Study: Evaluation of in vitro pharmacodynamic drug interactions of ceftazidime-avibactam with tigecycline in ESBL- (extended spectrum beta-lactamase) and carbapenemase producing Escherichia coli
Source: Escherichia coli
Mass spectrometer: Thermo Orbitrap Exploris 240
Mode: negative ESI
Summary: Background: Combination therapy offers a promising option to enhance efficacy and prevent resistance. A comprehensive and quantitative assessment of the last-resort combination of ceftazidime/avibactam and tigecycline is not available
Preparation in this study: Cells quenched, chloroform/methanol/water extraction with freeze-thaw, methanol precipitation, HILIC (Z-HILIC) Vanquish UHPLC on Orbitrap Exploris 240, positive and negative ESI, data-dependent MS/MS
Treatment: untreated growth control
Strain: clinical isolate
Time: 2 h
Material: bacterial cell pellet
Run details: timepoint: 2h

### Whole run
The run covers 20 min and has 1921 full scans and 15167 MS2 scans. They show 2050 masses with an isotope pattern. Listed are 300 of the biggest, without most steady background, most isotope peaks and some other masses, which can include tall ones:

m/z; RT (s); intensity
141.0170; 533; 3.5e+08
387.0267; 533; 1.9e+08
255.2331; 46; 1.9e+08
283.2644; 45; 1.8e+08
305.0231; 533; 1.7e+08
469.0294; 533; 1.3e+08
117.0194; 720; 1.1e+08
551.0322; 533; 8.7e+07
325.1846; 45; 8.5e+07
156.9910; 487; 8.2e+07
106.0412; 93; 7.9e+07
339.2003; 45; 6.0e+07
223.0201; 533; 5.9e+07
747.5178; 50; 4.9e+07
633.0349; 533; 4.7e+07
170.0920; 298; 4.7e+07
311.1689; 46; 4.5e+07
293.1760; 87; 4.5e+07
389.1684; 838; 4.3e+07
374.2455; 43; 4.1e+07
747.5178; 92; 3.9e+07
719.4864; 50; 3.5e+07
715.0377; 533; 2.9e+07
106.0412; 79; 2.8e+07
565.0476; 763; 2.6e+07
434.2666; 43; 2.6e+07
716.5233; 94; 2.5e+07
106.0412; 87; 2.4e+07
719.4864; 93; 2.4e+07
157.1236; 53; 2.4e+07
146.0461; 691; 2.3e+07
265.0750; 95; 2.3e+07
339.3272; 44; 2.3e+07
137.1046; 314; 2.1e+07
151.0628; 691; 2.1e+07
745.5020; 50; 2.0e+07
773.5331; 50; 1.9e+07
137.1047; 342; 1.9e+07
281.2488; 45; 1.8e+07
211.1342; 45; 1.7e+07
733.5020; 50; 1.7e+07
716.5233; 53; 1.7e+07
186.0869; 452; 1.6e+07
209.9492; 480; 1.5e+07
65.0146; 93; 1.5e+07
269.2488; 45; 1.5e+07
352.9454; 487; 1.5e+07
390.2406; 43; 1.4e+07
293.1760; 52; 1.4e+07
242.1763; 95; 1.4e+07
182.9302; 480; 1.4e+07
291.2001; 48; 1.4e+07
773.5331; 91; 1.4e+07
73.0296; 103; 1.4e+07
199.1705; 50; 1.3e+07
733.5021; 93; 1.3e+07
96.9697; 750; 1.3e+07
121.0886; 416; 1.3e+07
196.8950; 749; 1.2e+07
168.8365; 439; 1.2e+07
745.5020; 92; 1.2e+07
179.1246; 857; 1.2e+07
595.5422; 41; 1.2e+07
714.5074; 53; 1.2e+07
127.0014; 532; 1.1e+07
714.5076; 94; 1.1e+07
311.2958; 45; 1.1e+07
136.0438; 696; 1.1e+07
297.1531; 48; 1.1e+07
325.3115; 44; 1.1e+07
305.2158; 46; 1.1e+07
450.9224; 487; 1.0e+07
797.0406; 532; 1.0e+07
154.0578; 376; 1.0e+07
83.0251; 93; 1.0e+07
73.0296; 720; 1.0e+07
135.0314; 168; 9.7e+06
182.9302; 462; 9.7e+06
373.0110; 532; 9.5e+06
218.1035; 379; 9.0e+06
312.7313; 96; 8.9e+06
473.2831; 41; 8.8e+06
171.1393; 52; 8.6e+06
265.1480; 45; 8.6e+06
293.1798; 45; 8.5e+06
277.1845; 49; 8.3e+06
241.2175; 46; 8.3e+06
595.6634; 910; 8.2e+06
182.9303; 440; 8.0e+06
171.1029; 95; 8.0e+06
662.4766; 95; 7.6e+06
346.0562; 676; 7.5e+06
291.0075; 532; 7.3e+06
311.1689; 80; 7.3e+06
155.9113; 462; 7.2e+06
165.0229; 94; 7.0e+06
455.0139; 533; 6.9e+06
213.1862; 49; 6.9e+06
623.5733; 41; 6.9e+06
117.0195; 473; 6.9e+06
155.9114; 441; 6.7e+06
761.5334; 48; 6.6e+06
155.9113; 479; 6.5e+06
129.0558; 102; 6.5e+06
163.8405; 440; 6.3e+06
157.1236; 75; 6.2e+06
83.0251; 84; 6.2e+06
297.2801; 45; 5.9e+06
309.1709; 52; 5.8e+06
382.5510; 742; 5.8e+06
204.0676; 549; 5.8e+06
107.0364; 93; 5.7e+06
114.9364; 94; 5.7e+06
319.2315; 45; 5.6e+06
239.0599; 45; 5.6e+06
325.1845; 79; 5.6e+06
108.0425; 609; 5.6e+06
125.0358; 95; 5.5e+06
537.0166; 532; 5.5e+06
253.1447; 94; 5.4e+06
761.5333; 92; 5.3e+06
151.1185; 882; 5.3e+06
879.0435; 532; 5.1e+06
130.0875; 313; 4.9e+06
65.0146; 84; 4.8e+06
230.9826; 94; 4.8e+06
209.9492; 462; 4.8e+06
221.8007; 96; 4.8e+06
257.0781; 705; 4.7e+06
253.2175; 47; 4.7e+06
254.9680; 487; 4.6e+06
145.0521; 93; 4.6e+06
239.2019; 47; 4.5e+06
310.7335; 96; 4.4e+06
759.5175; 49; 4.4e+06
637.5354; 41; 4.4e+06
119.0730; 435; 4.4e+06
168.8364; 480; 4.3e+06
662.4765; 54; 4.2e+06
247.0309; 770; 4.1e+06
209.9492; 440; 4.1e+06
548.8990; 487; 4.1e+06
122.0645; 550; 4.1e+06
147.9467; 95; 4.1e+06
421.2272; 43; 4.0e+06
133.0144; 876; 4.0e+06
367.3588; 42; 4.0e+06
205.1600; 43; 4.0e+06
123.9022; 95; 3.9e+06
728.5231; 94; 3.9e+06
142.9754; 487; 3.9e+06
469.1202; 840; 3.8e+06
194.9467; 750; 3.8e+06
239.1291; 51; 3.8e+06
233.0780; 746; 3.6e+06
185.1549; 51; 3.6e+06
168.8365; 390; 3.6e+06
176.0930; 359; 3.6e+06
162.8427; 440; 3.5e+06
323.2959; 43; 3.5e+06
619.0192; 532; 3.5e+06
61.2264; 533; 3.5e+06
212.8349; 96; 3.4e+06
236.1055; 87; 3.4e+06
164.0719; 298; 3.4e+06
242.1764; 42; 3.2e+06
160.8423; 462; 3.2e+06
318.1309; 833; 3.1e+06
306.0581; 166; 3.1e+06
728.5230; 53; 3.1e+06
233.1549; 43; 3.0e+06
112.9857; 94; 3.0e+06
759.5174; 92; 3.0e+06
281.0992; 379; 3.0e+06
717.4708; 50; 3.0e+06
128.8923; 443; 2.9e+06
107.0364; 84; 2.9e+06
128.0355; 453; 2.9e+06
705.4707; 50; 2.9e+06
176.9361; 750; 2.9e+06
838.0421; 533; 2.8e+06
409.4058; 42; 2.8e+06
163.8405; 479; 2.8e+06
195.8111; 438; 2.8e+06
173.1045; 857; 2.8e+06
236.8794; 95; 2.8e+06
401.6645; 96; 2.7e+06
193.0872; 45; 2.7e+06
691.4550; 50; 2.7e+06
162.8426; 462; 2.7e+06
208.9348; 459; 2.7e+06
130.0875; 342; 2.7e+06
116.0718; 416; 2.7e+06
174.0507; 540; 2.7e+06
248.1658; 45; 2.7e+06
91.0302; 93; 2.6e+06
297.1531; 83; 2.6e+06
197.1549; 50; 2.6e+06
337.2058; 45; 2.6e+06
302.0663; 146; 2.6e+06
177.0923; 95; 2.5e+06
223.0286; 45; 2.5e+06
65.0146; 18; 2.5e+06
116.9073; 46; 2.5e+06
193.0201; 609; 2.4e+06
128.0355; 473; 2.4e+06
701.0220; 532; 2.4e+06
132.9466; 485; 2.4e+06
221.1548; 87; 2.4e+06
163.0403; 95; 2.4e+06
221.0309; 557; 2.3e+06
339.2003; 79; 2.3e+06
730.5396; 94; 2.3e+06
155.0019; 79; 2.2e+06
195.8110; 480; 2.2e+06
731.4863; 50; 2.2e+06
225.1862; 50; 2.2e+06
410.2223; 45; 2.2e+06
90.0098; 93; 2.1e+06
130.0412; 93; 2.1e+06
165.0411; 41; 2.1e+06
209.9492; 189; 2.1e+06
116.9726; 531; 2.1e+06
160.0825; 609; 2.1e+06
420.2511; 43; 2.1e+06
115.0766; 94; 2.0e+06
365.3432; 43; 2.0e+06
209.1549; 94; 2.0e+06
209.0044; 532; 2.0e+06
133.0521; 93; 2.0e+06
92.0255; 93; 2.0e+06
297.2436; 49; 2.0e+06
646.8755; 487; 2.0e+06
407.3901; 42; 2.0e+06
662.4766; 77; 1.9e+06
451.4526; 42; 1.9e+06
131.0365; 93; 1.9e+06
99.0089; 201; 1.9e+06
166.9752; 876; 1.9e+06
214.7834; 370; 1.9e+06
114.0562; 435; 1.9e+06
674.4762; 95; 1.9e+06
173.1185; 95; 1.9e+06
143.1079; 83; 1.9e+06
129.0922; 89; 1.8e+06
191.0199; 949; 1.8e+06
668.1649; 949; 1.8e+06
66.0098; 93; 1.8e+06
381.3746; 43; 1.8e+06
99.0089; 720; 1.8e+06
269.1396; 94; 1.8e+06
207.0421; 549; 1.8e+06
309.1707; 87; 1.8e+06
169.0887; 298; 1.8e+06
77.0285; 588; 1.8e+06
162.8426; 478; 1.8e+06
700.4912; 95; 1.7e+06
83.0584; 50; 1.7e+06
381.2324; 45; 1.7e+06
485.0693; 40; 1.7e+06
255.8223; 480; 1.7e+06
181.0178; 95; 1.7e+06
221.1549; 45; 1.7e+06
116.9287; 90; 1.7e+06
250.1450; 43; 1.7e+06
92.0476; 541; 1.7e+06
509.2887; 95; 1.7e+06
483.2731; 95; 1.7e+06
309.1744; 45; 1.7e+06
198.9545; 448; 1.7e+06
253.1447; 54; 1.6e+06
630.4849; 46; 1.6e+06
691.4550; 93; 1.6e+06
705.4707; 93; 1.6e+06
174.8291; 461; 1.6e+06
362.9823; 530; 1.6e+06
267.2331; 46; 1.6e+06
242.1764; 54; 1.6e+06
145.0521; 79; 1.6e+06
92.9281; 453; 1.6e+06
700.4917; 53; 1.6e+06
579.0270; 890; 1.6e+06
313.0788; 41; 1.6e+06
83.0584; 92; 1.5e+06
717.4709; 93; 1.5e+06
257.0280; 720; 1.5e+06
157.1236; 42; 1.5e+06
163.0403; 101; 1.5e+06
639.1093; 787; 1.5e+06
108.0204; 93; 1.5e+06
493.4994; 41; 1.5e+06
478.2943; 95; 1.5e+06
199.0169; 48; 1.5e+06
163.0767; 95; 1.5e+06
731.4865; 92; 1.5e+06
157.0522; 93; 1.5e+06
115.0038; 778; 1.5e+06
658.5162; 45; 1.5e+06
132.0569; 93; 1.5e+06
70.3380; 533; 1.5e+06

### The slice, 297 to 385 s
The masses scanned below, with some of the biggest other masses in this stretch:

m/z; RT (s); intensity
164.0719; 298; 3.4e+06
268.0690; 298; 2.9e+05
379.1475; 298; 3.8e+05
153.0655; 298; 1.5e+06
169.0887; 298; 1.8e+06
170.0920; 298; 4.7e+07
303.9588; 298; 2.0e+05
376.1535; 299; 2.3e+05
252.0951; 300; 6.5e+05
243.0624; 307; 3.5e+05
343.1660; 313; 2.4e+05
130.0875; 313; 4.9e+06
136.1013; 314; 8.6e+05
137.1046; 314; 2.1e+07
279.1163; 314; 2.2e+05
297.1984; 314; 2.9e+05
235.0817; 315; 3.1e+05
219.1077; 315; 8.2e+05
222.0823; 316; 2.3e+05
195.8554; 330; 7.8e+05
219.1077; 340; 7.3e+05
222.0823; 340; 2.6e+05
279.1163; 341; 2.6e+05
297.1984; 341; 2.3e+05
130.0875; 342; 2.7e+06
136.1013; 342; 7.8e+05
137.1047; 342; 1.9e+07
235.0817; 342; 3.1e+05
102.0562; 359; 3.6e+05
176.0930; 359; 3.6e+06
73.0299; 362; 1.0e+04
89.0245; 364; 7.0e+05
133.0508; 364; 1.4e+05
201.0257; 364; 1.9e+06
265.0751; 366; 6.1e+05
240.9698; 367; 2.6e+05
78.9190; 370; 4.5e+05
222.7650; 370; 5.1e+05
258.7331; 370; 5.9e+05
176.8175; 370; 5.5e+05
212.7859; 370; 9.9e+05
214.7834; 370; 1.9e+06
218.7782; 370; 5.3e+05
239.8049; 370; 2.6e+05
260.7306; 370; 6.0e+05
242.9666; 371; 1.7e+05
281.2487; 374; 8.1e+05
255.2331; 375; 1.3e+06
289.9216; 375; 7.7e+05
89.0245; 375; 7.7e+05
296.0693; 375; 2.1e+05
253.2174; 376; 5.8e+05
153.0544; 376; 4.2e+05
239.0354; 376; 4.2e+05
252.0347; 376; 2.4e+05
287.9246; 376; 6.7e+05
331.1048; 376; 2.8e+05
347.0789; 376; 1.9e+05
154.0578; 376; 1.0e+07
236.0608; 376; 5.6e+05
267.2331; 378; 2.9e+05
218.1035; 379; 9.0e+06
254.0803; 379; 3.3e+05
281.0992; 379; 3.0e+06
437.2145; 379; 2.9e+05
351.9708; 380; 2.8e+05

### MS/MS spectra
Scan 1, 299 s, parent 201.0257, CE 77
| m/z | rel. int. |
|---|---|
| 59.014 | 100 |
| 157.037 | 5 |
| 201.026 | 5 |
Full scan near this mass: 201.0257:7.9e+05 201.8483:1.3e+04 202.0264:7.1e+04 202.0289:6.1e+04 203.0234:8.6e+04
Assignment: Candidate ion formulas, none certain: C5H13O4S2-, score 0.13.

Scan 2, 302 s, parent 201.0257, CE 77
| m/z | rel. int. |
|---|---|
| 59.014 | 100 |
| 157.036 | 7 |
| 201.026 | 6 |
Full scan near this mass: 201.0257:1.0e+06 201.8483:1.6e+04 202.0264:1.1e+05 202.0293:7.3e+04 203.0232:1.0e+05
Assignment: Candidate ion formulas, none certain: C5H13O4S2-, score 0.13.

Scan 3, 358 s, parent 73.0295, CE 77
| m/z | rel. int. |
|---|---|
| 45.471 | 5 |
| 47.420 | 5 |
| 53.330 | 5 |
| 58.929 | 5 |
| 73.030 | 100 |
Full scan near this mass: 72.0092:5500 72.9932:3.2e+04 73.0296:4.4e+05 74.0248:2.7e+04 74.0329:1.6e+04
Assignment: Ion formula C3H5O2-; adduct and structure open. A better scan would help confirm this.

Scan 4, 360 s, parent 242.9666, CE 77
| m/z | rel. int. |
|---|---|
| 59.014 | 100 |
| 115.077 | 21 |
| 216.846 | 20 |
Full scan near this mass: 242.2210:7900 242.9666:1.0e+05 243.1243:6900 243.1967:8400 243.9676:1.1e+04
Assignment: C9H8BrO3-; most likely C9H9BrO3 as [M-H]-. No structure assigned. A better scan would help confirm this. Estimated probability 0.82.
Structure candidates for C9H9BrO3 [M-H]-, most likely first:
(3-bromo-4-hydroxyphenyl)methyl acetate, CC(=O)OCc1ccc(O)c(Br)c1 (15%)
(3-bromo-2-hydroxyphenyl)methyl acetate, CC(=O)OCc1cccc(Br)c1O (3%)
not listed (82%)
Fragment ions:
m/z 59.014 C2H3O2-

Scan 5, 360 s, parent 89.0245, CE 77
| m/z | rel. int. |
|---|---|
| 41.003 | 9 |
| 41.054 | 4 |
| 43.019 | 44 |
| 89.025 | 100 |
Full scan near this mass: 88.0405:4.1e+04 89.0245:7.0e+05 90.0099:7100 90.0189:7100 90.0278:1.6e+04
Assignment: Ion formula C3H5O3-; adduct and structure open. Estimated probability 1.00.
Fragment ions:
m/z 89.025 C3H5O3- precursor
m/z 43.019 C2H3O- loss of CH2O2
m/z 41.003 C2HO- loss of CH4O2

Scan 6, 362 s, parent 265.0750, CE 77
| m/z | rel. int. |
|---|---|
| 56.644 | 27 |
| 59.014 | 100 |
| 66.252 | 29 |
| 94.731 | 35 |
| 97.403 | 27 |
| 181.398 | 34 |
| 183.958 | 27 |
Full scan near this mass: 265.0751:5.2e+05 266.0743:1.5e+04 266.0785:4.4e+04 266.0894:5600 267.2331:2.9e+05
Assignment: Best ion formula, uncertain: C10H17O6S-. Much of the strong signal is not assigned to this ion.

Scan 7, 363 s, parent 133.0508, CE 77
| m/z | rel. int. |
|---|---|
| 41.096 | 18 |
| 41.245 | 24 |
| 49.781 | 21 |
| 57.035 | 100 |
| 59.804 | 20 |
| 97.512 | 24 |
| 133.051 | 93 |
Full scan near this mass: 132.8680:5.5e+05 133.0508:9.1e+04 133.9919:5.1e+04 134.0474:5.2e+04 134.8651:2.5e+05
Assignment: Ion formula C5H9O4-; adduct and structure open. A better scan would help confirm this. The spectrum may be mixed.

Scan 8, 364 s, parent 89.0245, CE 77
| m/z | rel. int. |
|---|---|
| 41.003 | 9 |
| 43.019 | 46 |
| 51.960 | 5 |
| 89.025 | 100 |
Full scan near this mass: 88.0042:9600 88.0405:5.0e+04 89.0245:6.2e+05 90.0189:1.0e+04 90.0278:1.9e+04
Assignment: Ion formula C3H5O3-; adduct and structure open. Estimated probability 1.00.
Fragment ions:
m/z 89.025 C3H5O3- precursor
m/z 43.019 C2H3O- loss of CH2O2
m/z 41.003 C2HO- loss of CH4O2

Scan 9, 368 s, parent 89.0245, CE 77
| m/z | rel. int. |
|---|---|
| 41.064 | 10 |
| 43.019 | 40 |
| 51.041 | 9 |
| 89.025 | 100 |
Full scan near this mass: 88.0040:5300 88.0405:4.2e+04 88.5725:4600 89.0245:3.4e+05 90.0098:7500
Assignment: Ion formula C3H5O3-; adduct and structure open. Estimated probability 1.00.
Fragment ions:
m/z 89.025 C3H5O3- precursor
m/z 43.019 C2H3O- loss of CH2O2

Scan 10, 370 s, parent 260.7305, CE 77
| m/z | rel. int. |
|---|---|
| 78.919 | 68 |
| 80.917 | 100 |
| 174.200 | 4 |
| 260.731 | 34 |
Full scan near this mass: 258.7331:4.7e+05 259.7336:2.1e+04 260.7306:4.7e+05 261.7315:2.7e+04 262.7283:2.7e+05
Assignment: Reads as inorganic or metal-containing ion. Estimated probability 0.65.

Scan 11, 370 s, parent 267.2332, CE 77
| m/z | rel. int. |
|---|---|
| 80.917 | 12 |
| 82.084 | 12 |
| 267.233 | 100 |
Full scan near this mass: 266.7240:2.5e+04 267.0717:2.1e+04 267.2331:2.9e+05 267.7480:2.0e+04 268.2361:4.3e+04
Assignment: Best ion formula, uncertain: C17H31O2-. A better scan would help confirm this.

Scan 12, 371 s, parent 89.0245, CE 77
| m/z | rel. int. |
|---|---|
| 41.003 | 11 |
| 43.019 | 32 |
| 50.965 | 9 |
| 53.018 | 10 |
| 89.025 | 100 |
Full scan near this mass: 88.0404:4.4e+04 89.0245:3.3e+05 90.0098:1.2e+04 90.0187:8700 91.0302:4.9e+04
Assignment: Ion formula C3H5O3-; adduct and structure open. Estimated probability 1.00.
Fragment ions:
m/z 89.025 C3H5O3- precursor
m/z 43.019 C2H3O- loss of CH2O2
m/z 41.003 C2HO- loss of CH4O2

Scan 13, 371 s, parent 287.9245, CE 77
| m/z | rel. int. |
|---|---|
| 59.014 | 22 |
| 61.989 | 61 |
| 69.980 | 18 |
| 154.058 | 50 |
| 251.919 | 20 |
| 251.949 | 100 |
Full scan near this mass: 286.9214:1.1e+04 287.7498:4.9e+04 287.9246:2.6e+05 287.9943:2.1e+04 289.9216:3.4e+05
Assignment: Precursor loses HCl to 251.949.

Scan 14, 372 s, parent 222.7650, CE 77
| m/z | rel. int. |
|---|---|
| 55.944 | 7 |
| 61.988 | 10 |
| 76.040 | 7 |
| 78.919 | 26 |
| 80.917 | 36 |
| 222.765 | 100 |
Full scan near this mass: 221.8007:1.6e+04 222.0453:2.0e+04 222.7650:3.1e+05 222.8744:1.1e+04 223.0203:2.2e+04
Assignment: Reads as inorganic or metal-containing ion. A better scan would help confirm this. Estimated probability 0.78.

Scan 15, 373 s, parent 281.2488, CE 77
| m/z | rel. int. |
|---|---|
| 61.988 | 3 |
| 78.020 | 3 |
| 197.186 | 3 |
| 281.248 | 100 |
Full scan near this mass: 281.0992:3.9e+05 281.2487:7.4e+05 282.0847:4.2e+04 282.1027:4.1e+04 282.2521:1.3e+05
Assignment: Ion formula C18H33O2-; adduct and structure open.

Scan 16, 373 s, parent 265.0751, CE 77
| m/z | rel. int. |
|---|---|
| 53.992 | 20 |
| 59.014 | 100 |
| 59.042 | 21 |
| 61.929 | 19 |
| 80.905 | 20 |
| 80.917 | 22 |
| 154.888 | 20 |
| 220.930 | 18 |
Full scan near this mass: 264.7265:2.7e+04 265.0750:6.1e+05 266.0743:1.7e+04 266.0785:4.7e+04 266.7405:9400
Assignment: Best ion formula, uncertain: C10H17O6S-. A better scan would help confirm this. Much of the strong signal is not assigned to this ion.

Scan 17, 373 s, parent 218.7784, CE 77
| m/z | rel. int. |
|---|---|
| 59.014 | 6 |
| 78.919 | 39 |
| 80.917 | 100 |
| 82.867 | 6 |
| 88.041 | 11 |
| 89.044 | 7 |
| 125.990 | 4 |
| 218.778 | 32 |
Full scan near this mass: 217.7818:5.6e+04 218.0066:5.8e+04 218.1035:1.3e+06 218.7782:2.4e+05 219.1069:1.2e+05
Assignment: Not annotated.

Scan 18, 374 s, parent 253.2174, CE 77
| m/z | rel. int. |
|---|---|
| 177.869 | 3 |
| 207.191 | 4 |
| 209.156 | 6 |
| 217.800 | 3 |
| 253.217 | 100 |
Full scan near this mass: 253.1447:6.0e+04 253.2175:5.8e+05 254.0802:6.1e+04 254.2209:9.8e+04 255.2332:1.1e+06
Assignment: C16H29O2-; most likely C16H30O2 as [M-H]-. No structure assigned.

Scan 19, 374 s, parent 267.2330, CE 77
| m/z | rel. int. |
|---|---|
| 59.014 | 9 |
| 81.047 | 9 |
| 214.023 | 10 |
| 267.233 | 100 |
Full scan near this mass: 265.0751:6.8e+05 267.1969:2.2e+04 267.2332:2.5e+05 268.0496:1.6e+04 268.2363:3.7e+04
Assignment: Best ion formula, uncertain: C17H31O2-. A better scan would help confirm this.

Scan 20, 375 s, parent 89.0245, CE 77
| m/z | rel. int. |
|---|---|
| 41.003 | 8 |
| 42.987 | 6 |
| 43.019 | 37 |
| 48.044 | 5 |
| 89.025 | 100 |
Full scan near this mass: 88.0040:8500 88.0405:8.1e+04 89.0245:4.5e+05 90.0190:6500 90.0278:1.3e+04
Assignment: Ion formula C3H5O3-; adduct and structure open. Estimated probability 1.00.
Fragment ions:
m/z 89.025 C3H5O3- precursor
m/z 43.019 C2H3O- loss of CH2O2
m/z 41.003 C2HO- loss of CH4O2

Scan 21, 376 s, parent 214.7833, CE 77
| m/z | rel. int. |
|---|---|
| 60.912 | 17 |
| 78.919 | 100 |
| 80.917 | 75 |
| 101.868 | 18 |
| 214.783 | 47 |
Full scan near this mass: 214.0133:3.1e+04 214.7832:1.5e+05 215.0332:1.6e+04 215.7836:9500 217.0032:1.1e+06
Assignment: Reads as inorganic or metal-containing ion. Estimated probability 0.65.

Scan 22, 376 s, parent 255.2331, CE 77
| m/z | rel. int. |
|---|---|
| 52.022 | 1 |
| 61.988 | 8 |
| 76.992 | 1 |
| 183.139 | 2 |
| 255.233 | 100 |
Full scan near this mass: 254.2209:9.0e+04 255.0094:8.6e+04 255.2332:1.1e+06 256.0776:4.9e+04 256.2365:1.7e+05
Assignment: Ion formula C16H31O2-; adduct and structure open.

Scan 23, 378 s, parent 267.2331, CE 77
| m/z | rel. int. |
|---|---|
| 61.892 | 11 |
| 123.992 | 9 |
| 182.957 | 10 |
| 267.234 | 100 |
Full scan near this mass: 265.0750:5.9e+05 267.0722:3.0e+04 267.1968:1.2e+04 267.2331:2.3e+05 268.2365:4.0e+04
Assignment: Best ion formula, uncertain: C17H31O2-.

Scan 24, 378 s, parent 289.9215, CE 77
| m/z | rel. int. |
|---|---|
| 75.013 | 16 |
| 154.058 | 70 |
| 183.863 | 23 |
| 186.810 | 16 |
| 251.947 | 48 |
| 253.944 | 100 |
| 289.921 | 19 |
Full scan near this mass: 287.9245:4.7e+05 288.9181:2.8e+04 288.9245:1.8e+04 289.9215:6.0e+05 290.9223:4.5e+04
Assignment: Reads as inorganic or metal-containing ion. Estimated probability 0.80.

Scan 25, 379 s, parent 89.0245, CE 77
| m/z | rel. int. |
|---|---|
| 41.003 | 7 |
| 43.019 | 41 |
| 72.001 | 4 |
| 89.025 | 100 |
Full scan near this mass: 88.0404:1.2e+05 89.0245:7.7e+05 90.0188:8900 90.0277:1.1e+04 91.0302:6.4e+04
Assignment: Ion formula C3H5O3-; adduct and structure open. Estimated probability 1.00.
Fragment ions:
m/z 89.025 C3H5O3- precursor
m/z 43.019 C2H3O- loss of CH2O2
m/z 41.003 C2HO- loss of CH4O2

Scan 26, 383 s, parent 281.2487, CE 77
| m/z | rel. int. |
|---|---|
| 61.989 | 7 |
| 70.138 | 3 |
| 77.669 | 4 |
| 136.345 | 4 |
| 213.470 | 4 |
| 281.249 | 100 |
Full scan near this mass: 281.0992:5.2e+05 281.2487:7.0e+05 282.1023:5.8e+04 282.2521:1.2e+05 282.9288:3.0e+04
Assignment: Ion formula C18H33O2-; adduct and structure open. A better scan would help confirm this.

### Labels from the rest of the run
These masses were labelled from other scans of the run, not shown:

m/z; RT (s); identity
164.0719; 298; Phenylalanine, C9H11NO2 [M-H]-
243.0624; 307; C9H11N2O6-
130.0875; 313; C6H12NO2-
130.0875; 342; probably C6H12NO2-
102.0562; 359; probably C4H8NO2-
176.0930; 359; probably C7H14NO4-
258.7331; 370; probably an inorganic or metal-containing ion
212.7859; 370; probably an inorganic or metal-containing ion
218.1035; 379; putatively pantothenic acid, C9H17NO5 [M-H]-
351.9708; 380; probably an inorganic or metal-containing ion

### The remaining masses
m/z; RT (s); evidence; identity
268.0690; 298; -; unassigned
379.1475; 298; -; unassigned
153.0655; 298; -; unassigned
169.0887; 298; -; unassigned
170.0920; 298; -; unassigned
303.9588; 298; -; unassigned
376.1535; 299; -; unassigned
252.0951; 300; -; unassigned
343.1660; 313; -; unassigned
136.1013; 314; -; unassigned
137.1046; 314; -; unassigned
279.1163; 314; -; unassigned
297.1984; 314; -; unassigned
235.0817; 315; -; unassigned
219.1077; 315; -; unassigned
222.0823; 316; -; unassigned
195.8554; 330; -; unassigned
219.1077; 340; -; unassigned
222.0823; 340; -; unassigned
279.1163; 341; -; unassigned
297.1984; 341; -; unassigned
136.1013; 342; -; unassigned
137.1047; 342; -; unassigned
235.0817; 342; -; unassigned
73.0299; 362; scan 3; probably C3H5O2-
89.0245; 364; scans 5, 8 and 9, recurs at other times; C3H5O3- (perhaps background, or a peak's tail)
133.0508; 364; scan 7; probably C5H9O4- (the spectrum may be mixed)
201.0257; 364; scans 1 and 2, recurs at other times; unassigned (perhaps background, or a peak's tail)
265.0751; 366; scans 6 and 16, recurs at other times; tentatively C10H17O6S- (the spectrum may be mixed) (perhaps background, or a peak's tail)
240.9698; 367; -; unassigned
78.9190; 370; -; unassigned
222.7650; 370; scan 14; probably an inorganic or metal-containing ion
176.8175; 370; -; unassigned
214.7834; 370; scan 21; probably an inorganic or metal-containing ion
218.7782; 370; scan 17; unassigned
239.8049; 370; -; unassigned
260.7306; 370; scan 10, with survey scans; probably an isotope peak of 258.7331
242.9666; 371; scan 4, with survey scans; probably an isotope peak of 240.9698, and not the ion that its scan alone suggests
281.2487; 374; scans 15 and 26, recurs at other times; probably C18H33O2- (perhaps background, or a peak's tail)
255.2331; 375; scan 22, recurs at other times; probably C16H31O2- (perhaps background, or a peak's tail)
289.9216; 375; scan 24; probably an inorganic or metal-containing ion
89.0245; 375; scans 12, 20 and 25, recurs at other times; C3H5O3- (perhaps background, or a peak's tail)
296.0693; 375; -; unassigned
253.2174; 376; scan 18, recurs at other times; probably C16H30O2 [M-H]- (perhaps background, or a peak's tail)
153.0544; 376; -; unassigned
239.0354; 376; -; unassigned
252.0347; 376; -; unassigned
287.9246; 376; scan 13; unassigned
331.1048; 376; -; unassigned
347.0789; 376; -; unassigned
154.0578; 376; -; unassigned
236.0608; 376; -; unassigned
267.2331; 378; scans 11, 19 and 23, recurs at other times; tentatively C17H31O2- (perhaps background, or a peak's tail)
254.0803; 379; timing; probably [M+Cl]- of the molecule that gives 218.1035 (putatively pantothenic acid)
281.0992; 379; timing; probably [M+NO3]- of the molecule that gives 218.1035 (putatively pantothenic acid)
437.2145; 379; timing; probably [2M-H]- of the molecule that gives 218.1035 (putatively pantothenic acid)

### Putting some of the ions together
- At 379 s, 4 masses probably come from one molecule, putatively pantothenic acid (C9H17NO5): 218.1035 [M-H]-, 254.0803 [M+Cl]-, 281.0992 [M+NO3]- and 437.2145 [2M-H]-.